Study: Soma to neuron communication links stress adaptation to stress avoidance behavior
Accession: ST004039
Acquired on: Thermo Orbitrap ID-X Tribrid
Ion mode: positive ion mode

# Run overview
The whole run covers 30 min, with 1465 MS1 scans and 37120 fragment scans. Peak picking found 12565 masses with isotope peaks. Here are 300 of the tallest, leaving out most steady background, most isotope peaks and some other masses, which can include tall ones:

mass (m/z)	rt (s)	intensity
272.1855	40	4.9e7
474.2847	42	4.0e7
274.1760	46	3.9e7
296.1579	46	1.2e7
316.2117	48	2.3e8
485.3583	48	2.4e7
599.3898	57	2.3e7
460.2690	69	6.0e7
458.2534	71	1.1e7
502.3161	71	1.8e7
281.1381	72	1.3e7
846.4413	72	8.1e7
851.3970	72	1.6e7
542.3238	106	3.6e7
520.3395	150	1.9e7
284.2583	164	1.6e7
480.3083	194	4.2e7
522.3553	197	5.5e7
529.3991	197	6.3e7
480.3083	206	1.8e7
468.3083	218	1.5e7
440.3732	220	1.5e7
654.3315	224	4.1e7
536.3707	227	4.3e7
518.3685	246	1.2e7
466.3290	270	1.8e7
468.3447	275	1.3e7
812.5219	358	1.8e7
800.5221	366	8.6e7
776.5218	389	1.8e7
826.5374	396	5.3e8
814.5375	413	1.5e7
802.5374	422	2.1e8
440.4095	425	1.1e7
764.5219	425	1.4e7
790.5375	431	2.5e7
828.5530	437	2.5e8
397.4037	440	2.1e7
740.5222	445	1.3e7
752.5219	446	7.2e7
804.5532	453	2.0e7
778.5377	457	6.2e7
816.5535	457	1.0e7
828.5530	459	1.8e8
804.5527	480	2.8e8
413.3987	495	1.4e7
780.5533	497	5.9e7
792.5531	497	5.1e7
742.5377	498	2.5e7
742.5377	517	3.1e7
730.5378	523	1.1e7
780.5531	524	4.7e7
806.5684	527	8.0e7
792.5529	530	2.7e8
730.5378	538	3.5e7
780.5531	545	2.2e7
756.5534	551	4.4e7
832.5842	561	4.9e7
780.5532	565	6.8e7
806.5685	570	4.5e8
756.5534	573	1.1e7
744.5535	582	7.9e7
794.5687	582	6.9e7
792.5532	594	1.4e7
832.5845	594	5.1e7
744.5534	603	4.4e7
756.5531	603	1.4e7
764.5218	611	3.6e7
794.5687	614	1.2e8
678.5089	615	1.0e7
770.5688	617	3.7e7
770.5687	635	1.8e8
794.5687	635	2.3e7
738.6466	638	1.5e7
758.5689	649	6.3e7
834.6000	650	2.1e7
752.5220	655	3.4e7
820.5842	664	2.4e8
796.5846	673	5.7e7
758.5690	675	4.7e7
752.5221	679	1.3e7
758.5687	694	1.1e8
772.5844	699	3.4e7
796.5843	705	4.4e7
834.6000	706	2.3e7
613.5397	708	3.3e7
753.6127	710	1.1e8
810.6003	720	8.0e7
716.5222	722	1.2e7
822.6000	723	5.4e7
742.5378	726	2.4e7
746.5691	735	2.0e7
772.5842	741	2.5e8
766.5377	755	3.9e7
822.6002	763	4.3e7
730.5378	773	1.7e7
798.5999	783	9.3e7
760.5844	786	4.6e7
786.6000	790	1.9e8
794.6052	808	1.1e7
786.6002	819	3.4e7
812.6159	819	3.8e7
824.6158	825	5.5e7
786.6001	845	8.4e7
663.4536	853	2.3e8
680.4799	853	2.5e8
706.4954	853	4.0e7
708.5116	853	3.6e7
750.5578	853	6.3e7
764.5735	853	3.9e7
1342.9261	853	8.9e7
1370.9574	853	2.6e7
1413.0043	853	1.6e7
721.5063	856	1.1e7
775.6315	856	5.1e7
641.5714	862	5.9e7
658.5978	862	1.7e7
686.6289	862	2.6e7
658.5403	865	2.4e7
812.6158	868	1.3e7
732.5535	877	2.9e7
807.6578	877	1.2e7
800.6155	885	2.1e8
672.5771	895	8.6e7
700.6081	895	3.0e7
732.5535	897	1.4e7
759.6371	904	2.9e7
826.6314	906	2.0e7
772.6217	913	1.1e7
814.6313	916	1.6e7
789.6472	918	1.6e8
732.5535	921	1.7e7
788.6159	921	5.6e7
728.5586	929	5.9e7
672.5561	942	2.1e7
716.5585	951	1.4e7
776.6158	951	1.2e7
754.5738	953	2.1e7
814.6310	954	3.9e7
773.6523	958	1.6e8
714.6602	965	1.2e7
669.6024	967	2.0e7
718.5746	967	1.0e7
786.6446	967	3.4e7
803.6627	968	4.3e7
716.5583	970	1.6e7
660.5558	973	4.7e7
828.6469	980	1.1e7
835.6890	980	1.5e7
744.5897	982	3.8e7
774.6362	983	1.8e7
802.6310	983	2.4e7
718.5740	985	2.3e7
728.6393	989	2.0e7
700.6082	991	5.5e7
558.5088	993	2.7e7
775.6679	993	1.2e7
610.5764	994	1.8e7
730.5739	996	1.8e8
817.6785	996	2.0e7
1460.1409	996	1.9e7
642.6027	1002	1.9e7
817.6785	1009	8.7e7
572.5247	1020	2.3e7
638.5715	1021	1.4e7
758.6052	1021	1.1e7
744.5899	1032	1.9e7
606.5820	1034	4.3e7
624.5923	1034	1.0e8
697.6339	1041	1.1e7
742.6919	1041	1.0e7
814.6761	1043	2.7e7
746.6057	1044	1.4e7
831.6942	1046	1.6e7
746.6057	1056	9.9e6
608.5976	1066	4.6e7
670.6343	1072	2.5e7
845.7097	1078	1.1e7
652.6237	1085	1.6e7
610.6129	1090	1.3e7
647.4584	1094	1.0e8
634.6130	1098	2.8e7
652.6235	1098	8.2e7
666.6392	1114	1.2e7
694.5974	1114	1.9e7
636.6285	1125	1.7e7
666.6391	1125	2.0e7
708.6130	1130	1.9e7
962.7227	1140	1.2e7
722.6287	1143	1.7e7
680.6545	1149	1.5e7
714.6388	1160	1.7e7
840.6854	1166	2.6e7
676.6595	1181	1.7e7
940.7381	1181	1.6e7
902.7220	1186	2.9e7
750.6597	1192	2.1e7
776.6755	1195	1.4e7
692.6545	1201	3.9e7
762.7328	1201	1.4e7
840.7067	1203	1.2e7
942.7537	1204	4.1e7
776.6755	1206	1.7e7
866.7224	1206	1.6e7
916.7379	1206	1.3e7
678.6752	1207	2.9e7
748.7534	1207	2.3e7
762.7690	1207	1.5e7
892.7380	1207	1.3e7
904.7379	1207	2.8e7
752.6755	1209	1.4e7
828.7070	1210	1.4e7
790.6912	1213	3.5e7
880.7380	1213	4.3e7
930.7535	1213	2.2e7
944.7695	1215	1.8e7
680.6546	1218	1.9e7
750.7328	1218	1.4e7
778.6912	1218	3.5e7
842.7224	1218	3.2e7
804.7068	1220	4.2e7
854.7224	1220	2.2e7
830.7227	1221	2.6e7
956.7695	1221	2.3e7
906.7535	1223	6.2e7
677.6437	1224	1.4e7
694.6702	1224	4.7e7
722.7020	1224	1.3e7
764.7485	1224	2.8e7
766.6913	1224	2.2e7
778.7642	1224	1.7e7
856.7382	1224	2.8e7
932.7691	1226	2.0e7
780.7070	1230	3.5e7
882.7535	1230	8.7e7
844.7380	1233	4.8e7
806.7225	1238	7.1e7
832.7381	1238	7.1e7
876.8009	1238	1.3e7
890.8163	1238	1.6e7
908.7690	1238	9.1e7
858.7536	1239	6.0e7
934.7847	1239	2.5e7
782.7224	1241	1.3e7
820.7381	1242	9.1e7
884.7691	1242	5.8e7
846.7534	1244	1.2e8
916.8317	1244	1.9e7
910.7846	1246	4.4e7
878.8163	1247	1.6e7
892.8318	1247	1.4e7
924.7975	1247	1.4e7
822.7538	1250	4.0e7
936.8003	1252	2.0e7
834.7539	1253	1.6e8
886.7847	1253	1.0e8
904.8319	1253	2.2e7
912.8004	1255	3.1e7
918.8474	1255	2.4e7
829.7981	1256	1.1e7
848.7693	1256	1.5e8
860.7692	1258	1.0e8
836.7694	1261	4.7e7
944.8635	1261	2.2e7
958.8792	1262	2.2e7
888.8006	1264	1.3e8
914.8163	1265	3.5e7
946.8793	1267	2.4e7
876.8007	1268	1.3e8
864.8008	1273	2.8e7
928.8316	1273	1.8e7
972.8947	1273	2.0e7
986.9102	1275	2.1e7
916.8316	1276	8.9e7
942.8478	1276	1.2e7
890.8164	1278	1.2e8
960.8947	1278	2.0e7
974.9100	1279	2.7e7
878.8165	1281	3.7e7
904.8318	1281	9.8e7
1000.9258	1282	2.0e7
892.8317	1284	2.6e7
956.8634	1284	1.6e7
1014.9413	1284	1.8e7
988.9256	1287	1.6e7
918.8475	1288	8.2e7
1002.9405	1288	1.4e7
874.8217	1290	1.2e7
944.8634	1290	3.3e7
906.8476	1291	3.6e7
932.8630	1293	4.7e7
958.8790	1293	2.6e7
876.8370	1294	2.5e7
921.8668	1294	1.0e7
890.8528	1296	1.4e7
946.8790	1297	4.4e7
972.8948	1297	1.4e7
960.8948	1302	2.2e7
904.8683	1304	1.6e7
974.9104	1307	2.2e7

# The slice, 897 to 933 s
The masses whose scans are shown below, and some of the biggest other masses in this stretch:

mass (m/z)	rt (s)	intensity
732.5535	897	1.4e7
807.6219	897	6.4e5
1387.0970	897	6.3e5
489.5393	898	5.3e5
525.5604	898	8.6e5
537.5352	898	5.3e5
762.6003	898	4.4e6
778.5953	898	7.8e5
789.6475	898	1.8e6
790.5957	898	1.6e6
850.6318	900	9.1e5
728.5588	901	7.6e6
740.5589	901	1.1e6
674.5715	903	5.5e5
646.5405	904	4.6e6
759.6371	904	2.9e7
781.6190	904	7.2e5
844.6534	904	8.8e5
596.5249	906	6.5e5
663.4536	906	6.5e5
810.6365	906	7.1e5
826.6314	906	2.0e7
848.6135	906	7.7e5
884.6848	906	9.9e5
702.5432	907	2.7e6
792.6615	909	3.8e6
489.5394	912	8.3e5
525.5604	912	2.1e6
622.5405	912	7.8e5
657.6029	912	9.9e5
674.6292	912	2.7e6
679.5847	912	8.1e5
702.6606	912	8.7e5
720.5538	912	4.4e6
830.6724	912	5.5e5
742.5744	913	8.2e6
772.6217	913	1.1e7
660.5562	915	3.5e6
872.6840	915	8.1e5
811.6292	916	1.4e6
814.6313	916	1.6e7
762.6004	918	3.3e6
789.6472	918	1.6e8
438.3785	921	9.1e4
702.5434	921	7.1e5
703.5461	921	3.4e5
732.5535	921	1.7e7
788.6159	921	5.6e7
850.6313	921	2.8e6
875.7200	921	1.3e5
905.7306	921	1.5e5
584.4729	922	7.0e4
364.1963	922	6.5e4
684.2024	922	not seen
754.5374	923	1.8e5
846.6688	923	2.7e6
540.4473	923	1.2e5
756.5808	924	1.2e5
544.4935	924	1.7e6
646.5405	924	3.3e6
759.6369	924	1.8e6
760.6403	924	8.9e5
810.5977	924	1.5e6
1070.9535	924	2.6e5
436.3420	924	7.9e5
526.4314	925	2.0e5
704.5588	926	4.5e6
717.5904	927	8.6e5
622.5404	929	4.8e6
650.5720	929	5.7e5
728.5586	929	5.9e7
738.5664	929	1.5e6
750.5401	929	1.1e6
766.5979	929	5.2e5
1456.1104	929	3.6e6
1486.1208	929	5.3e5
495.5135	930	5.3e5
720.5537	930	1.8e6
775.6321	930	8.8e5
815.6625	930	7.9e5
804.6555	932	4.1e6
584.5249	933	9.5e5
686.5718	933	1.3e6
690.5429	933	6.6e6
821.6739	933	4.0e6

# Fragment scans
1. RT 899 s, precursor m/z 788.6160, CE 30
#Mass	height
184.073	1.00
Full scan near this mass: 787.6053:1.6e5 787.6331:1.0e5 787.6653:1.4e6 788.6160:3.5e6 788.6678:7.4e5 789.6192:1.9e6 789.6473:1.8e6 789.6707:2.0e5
Ion C44H87NO8P+, likely [M+H]+ of C44H86NO8P; structure open. Likely class: Glycerophospholipids.
Fragment ions:
- 184.073 = C5H15NO4P+

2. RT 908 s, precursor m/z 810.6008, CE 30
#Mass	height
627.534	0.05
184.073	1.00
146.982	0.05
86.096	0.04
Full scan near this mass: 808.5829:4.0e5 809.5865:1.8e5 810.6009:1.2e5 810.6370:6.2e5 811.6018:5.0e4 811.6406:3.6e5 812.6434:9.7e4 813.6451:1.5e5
Ion C46H85NO8P+, likely [M+H]+ of C46H84NO8P; structure open. Likely class: Glycerophospholipids.
Fragment ions:
- 86.096 = C5H12N+
- 184.073 = C5H15NO4P+
- 627.534 = C41H71O4+ (C5H14NO4P lost)

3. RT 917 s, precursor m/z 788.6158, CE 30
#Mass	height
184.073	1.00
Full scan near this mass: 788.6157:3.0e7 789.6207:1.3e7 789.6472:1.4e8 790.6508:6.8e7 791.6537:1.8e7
Ion C44H87NO8P+, likely [M+H]+ of C44H86NO8P; structure open. Likely class: Glycerophospholipids.
Fragment ions:
- 184.073 = C5H15NO4P+

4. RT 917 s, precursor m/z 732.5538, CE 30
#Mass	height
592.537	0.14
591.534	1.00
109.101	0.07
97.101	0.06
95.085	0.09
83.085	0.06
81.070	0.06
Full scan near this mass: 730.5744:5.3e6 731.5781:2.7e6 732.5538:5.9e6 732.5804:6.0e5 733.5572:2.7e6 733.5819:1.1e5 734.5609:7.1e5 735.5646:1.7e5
[M+H]+ of PE 35:1, C40H78NO8P (rule-based lipid annotation). Only the total of carbons and double bonds is known.
Fragment ions:
- 81.070 = C6H9+
- 83.085 = C6H11+
- 95.085 = C7H11+
- 97.101 = C7H13+
- 109.101 = C8H13+
- 591.534 = C38H71O4+ (C2H8NO4P lost)

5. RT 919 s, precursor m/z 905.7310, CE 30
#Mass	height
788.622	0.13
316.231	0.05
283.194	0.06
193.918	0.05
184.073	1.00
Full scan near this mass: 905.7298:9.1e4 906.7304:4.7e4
Likely the lipid PS O-44:1 (C50H98NO9P, [M+NH4]+).
Fragment ions:
- 184.073 = C5H15NO4P+

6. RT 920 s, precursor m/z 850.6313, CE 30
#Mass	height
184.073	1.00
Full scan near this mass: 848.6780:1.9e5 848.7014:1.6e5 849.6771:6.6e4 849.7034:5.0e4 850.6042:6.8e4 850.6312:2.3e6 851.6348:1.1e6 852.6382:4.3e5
Ion C49H89NO8P+, likely [M+H]+ of C49H88NO8P; structure open. Likely class: Glycerophospholipids.
Fragment ions:
- 184.073 = C5H15NO4P+

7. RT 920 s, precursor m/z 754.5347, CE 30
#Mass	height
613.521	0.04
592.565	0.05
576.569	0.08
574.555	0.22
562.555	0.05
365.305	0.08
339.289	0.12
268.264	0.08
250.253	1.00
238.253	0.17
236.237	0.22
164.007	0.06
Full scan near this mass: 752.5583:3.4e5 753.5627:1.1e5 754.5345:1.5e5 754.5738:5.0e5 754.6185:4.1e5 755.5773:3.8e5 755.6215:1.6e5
Elutes with scan 4, and the two masses fit one molecule, C40H78NO8P, as [M+H]+ there and [M+Na]+ here. Lipid PE 35:1 (C40H78NO8P, [M+Na]+); chains and positions are not fixed. This ion alone may not settle the call.
Fragment ions:
- 164.007 = C2H8NNaO4P+
- 236.237 = C16H30N+
- 238.253 = C16H32N+
- 250.253 = C17H32N+
- 268.264 = C17H34NO+
- 339.289 = C21H39O3+
- 365.305 = C23H41O3+
- 562.555 = C37H72NO2+ (C3H6NaO6P lost)
- 574.555 = C38H72NO2+ (C2H6NaO6P lost)
- 592.565 = C38H74NO3+ (C2H4NaO5P lost)

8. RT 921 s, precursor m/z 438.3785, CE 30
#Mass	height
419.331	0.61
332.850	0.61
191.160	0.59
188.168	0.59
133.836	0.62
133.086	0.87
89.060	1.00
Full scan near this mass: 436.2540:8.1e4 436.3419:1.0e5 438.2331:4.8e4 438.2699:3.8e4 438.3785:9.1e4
Tentative composition C23H52NO6+. A better scan would help confirm this. Much of the strong signal is not assigned to this ion.

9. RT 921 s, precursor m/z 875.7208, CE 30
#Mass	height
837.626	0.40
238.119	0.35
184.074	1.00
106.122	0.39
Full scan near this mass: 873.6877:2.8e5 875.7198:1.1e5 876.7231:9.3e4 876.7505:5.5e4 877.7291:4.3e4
Ion C49H100N2O8P+, likely [M+NH4]+ of C49H96NO8P; structure open.
Fragment ions:
- 184.074 = C5H15NO4P+
- 238.119 = C9H21NO4P+

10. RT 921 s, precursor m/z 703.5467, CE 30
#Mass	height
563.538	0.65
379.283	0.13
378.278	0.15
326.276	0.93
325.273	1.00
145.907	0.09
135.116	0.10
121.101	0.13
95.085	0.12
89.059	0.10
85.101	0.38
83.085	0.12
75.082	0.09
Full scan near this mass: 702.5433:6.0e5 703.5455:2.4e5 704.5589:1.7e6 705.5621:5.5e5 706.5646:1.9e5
Tentative composition C39H77NO7P+. The selected precursor is its M+1 isotope peak.

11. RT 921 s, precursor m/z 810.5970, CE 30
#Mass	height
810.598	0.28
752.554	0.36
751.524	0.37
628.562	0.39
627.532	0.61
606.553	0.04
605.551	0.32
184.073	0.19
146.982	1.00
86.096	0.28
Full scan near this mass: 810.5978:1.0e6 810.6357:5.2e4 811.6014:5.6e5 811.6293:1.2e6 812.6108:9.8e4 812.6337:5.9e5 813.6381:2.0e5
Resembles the [M+Na]+ spectrum of PC 34:1 (m/z 782.5670); the precursor differs by +C2H4. Ion C44H86NNaO8P+, neutral C44H86NO8P. The formula is firmer than the structure.
Fragment ions:
- 86.096 = C5H12N+
- 146.982 = C2H5NaO4P+
- 751.524 = C41H77NaO8P+ (C3H9N lost)
- 810.598 = C44H86NNaO8P+ precursor

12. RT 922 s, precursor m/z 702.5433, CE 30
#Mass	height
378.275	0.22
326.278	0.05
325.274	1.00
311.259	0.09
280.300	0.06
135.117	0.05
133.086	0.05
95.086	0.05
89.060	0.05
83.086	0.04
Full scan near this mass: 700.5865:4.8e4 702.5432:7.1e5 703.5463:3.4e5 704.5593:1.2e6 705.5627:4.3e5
Ion formula C39H77NO7P+; adduct and structure open. Likely class: Glycerophospholipids.
Fragment ions:
- 83.086 = C6H11+
- 95.086 = C7H11+
- 135.117 = C10H15+
- 325.274 = C20H37O3+
- 378.275 = C19H41NO4P+

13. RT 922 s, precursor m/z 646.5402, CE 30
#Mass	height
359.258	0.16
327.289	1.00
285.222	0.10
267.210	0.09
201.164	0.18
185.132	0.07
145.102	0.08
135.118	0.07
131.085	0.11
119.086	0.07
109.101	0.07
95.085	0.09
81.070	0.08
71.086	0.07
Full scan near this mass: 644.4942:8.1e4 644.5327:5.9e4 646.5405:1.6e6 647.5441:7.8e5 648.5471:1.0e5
Ion C40H72NO5+, likely [M+NH4]+ of C40H68O5; structure open.
Fragment ions:
- 71.086 = C5H11+
- 81.070 = C6H9+
- 95.085 = C7H11+
- 109.101 = C8H13+
- 119.086 = C9H11+
- 131.085 = C10H11+
- 135.118 = C10H15+
- 145.102 = C11H13+
- 185.132 = C14H17+
- 201.164 = C15H21+
- 267.210 = C20H27+
- 327.289 = C20H39O3+
- 359.258 = C23H35O3+

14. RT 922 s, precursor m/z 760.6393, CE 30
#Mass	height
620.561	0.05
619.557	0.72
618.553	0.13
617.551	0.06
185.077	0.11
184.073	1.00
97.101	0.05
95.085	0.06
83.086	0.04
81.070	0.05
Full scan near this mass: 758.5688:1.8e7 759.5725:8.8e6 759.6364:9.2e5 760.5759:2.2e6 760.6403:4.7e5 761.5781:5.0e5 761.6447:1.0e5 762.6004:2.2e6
Likely the lipid SM 38:1;O2 (C43H87N2O6P, [M+H]+). The selected precursor is its M+1 isotope peak. The spectrum may be mixed.

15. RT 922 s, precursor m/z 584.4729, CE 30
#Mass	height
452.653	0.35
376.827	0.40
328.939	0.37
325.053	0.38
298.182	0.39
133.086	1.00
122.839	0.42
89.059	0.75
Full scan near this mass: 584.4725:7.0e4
Ion C30H66NO9+, likely [M+NH4]+ of C30H62O9; structure open.

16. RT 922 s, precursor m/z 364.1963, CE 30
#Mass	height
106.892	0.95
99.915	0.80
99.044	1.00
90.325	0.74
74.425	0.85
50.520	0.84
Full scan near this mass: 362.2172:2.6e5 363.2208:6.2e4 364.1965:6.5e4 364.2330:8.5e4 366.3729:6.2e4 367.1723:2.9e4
[M+NH4]+ of C16H26O8; best candidate, uncertain: C=CC(=O)OCCOCCOCCOCCOCCOC(=O)C=C. Much of the strong signal is not assigned to this ion. The spectrum may be mixed.

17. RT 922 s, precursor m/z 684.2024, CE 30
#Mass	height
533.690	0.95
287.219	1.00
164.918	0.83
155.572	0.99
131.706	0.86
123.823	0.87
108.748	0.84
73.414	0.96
Likely siloxane background ion. A better scan would help confirm this.

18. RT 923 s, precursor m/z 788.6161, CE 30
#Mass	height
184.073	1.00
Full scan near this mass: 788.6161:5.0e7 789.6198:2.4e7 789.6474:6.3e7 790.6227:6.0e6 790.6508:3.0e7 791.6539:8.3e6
Ion C44H87NO8P+, likely [M+H]+ of C44H86NO8P; structure open. Likely class: Glycerophospholipids.
Fragment ions:
- 184.073 = C5H15NO4P+

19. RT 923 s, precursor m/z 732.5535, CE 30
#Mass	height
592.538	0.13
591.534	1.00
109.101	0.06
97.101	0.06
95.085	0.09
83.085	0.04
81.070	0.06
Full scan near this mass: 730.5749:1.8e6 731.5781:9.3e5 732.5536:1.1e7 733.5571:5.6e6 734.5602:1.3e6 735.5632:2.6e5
PE 35:1, C40H78NO8P, [M+H]+; phosphatidylethanolamine by its class-specific fragments. Sum composition; the individual chains are not resolved.
Fragment ions:
- 81.070 = C6H9+
- 83.085 = C6H11+
- 95.085 = C7H11+
- 97.101 = C7H13+
- 109.101 = C8H13+
- 591.534 = C38H71O4+ (C2H8NO4P lost)

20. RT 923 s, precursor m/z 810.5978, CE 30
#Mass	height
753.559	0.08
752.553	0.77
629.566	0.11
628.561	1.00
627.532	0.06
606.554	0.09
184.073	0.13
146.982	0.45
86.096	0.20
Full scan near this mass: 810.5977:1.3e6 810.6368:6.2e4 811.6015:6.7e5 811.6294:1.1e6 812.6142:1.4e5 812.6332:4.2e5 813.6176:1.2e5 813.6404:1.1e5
Tentative composition C44H86NNaO8P+. A better scan would help confirm this.
Fragment ions:
- 86.096 = C5H12N+
- 146.982 = C2H5NaO4P+
- 628.561 = C39H75NNaO3+ (C5H11O5P lost)
- 752.553 = C41H80NNaO7P+ (C3H6O lost)

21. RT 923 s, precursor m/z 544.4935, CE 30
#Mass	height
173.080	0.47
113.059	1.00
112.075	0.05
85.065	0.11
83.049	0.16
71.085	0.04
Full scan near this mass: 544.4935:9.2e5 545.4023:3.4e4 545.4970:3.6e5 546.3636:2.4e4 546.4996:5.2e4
Ion C32H66NO5+, likely [M+NH4]+ of C32H62O5; structure open.
Fragment ions:
- 71.085 = C5H11+
- 83.049 = C5H7O+
- 85.065 = C5H9O+
- 113.059 = C6H9O2+
- 173.080 = C8H13O4+

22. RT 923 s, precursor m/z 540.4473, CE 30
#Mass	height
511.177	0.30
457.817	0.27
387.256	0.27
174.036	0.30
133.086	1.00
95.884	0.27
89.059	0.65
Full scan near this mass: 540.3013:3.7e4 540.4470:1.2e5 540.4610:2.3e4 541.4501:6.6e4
[M+NH4]+ of C28H58O8; a weak lead is CCCCCCCCCCCCCCOCCOCCOCCOCCOCCOCCOCCO or something close to it. Likely class: Organooxygen compounds. A better scan would help confirm this.

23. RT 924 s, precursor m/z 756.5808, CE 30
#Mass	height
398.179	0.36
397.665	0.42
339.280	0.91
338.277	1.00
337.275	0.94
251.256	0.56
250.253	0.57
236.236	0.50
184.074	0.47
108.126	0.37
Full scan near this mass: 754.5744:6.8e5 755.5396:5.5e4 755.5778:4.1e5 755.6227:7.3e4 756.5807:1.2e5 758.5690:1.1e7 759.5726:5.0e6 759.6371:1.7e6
Tentative composition C43H81NO7P+. The selected precursor is its M+2 isotope peak.

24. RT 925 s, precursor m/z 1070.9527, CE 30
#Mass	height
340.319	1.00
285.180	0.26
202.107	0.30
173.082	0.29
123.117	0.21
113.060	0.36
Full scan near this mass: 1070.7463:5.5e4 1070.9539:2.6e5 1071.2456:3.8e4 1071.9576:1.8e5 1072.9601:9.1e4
Comes out with scan 21, and together they fit one molecule, C32H62O5, as [M+NH4]+ there and [2M+NH4]+ here. Going by this scan only: By mass alone: 173.082 C9H9N4+, 123.117 C9H15+, 113.060 C6H9O2+.

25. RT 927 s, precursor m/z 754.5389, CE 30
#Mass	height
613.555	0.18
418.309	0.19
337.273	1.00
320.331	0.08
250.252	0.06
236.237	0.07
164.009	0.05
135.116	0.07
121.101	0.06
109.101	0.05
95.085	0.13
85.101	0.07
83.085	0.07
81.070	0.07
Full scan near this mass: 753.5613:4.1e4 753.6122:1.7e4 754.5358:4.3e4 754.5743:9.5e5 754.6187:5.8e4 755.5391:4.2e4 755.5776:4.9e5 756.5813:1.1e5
Comes out with scan 4, and together they fit one molecule, C40H78NO8P, as [M+H]+ there and [M+Na]+ here. Going by this scan only: By mass alone: 135.116 C10H15+, 121.101 C9H13+, 109.101 C8H13+, 95.085 C7H11+, 85.101 C6H13+, 83.085 C6H11+, 81.070 C6H9+. The spectrum may be mixed.

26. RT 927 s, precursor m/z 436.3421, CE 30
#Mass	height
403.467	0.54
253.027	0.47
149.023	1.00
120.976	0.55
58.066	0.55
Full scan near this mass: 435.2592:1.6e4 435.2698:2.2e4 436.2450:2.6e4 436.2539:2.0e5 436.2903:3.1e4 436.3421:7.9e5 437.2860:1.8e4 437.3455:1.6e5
Tentative composition C26H46NO4+. Much of the strong signal is not assigned to this ion.

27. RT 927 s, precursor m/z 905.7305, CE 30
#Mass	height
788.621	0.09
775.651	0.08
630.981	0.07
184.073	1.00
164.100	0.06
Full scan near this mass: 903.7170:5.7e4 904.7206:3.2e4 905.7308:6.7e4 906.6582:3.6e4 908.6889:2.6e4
Likely the lipid PS O-44:1 (C50H98NO9P, [M+NH4]+).
Fragment ions:
- 184.073 = C5H15NO4P+

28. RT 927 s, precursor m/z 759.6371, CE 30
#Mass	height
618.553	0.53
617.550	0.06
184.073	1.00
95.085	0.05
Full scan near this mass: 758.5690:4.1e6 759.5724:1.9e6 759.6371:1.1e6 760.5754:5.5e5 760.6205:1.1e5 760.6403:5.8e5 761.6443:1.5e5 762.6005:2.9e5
Lipid SM 38:1;O2 (C43H87N2O6P, [M+H]+); chains and positions are not fixed.
Fragment ions:
- 95.085 = C7H11+
- 184.073 = C5H15NO4P+

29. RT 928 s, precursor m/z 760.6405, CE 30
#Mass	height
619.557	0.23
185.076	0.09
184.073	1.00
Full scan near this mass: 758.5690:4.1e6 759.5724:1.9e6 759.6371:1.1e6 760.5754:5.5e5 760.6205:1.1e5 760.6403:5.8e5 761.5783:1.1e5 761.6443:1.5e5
Lipid SM 38:1;O2 (C43H87N2O6P, [M+H]+); chains and positions are not fixed. The selected precursor is its M+1 isotope peak. The spectrum may be mixed.

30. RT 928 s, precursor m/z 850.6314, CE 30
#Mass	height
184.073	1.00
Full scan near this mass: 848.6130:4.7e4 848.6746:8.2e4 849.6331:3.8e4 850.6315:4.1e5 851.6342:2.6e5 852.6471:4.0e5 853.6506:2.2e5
Ion C49H89NO8P+, likely [M+H]+ of C49H88NO8P; structure open. Likely class: Glycerophospholipids.
Fragment ions:
- 184.073 = C5H15NO4P+

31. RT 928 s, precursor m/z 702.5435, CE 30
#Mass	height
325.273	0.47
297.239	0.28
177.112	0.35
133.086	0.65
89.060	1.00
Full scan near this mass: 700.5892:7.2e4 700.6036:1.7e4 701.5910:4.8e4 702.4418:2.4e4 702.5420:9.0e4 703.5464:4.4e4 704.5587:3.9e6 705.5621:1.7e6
Ion formula C39H77NO7P+; adduct and structure open. A better scan would help confirm this.
Fragment ions:
- 325.273 = C20H37O3+

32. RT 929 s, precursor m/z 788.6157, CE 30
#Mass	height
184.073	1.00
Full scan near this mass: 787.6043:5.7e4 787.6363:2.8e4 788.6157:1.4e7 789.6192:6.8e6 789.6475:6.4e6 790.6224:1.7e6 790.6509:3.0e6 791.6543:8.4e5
Ion C44H87NO8P+, likely [M+H]+ of C44H86NO8P; structure open. Likely class: Glycerophospholipids.
Fragment ions:
- 184.073 = C5H15NO4P+

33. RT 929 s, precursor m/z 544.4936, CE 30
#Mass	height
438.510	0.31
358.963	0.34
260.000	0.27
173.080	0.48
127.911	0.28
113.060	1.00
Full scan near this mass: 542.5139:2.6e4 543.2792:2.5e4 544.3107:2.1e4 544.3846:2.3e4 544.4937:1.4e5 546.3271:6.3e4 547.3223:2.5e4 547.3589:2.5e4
Ion C32H66NO5+, likely [M+NH4]+ of C32H62O5; structure open. A better scan would help confirm this.
Fragment ions:
- 113.060 = C6H9O2+
- 173.080 = C8H13O4+

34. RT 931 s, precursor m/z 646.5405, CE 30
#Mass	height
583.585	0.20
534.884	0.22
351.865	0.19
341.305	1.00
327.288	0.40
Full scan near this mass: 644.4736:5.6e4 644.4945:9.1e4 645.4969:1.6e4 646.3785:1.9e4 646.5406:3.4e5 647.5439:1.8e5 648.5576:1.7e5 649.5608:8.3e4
Tentative composition C40H72NO5+.
Fragment ions:
- 327.288 = C20H39O3+
- 341.305 = C21H41O3+

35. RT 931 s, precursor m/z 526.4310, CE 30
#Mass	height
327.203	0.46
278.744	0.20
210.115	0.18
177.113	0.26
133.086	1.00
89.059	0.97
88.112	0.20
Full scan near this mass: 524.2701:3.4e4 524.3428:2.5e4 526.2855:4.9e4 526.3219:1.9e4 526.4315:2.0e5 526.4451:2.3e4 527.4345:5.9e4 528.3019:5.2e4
Ion C27H60NO8+, likely [M+NH4]+ of C27H56O8; structure open. Likely class: Organooxygen compounds.
Candidates for C27H56O8 [M+NH4]+, with the chance of each:
- CCCCCCCCCCCCCOCCOCCOCCOCCOCCOCCOCCO: 0.19
- CCCCCCCCCCCC(C)OCCOCCOCCOCCOCCOCCOCCO (in silico): 0.10
- something else: 0.71

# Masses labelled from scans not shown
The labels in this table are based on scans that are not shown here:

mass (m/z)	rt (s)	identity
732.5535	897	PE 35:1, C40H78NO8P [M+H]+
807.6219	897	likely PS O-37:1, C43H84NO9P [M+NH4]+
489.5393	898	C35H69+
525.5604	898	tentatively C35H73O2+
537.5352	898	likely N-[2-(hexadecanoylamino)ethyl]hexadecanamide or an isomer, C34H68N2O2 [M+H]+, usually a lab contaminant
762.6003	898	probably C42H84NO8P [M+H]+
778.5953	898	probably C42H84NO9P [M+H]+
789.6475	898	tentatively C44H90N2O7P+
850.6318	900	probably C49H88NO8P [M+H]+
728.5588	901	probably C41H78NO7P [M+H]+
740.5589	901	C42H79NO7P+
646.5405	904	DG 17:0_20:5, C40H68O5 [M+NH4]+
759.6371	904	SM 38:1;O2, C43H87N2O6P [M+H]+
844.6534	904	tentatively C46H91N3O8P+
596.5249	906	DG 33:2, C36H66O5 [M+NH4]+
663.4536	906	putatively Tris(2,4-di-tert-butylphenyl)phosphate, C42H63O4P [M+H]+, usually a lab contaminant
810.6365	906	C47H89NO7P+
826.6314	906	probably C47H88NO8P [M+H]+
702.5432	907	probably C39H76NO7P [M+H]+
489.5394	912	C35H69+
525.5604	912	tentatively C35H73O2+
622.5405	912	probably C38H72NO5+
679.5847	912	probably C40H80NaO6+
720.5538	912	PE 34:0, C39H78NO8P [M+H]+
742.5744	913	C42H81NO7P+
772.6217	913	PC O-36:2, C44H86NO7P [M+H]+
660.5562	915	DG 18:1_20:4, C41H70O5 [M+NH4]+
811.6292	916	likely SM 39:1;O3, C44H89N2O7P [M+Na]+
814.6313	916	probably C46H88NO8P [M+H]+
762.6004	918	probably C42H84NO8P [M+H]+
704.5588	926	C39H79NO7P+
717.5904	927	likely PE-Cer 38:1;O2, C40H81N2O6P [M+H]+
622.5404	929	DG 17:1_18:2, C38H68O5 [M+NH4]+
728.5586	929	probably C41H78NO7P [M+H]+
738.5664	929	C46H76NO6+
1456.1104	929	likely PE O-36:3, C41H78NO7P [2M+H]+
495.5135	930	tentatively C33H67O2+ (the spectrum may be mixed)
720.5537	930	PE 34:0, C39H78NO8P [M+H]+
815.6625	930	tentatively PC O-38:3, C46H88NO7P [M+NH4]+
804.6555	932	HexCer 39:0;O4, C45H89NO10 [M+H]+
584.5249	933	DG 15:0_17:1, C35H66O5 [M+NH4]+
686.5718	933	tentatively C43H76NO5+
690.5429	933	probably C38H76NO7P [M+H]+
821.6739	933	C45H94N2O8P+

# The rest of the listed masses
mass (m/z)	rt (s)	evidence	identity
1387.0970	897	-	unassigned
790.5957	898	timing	probably [M+H]+ of the molecule that gives 807.6219 (likely PS O-37:1)
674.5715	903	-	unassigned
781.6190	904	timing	probably [M+Na]+ of the molecule that gives 759.6371 (SM 38:1;O2)
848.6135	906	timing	probably [M+Na]+ of the molecule that gives 826.6314 (C47H88NO8P)
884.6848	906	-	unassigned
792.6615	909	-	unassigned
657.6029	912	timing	probably [M+H]+ of the molecule that gives 679.5847 (C40H80O6)
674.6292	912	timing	probably [M+NH4]+ of the molecule that gives 679.5847 (C40H80O6)
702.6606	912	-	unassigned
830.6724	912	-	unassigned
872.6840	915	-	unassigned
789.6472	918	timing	probably [M+H]+ of the molecule that gives 811.6292 (likely SM 39:1;O3)
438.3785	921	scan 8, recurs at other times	tentatively C23H52NO6+ (the spectrum may be mixed) (perhaps background, or a peak's tail)
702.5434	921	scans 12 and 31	C39H77NO7P+
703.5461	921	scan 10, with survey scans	probably an isotope peak of 702.5434
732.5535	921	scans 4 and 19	PE 35:1, C40H78NO8P [M+H]+
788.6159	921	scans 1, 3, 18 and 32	probably C44H86NO8P [M+H]+
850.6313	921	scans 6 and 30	probably C49H88NO8P [M+H]+
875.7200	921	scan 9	probably C49H96NO8P [M+NH4]+
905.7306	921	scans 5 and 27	likely PS O-44:1, C50H98NO9P [M+NH4]+
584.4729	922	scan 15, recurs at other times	probably C30H62O9 [M+NH4]+ (perhaps background, or a peak's tail)
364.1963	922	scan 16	tentatively C=CC(=O)OCCOCCOCCOCCOCCOC(=O)C=C, C16H26O8 [M+NH4]+ (the spectrum may be mixed), usually a lab contaminant
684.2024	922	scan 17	probably a siloxane background ion (not in the survey scan, so doubtful)
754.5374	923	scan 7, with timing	probably [M+Na]+ of the molecule that gives 732.5535 (PE 35:1)
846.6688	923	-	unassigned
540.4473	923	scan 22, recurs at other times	tentatively CCCCCCCCCCCCCCOCCOCCOCCOCCOCCOCCOCCO or an isomer, C28H58O8 [M+NH4]+, usually a lab contaminant (perhaps background, or a peak's tail)
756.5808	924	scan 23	perhaps an isotope peak of C43H81NO7P+
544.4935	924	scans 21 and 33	probably C32H62O5 [M+NH4]+
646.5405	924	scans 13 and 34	probably C40H68O5 [M+NH4]+
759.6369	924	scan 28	SM 38:1;O2, C43H87N2O6P [M+H]+
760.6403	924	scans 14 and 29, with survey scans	probably an isotope peak of 759.6369
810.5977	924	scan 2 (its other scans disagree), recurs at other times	probably C46H84NO8P [M+H]+ (perhaps background, or a peak's tail)
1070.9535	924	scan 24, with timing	probably [2M+NH4]+ of the molecule that gives 544.4935 (C32H62O5)
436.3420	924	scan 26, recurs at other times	tentatively C26H46NO4+ (the spectrum may be mixed) (perhaps background, or a peak's tail)
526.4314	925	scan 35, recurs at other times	probably C27H56O8 [M+NH4]+ (perhaps background, or a peak's tail)
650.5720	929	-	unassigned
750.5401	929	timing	probably [M+Na]+ of the molecule that gives 728.5586 (C41H78NO7P)
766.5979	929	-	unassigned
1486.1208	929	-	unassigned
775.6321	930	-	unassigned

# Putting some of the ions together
- At 897 s, 2 masses probably come from one molecule, likely PS O-37:1 (C43H84NO9P): 807.6219 [M+NH4]+ and 790.5957 [M+H]+.
- At 904 s, 2 masses probably come from one molecule, SM 38:1;O2 (C43H87N2O6P): 759.6371 [M+H]+ and 781.6190 [M+Na]+.
- At 906 s, 2 masses probably come from one molecule, C47H88NO8P: 826.6314 [M+H]+ and 848.6135 [M+Na]+.
- At 912 s, 3 masses probably come from one molecule, C40H80O6: 679.5847 [M+Na]+, 657.6029 [M+H]+ and 674.6292 [M+NH4]+.
- At 916 s, 2 masses probably come from one molecule, likely SM 39:1;O3 (C44H89N2O7P): 811.6292 [M+Na]+ and 789.6472 [M+H]+.
- At 921 s, 2 masses probably come from one molecule, PE 35:1 (C40H78NO8P): 732.5535 [M+H]+ and 754.5374 [M+Na]+.
- At 924 s, 2 masses probably come from one molecule, C32H62O5: 544.4935 [M+NH4]+ and 1070.9535 [2M+NH4]+.
- At 929 s, 2 masses probably come from one molecule, C41H78NO7P: 728.5586 [M+H]+ and 750.5401 [M+Na]+.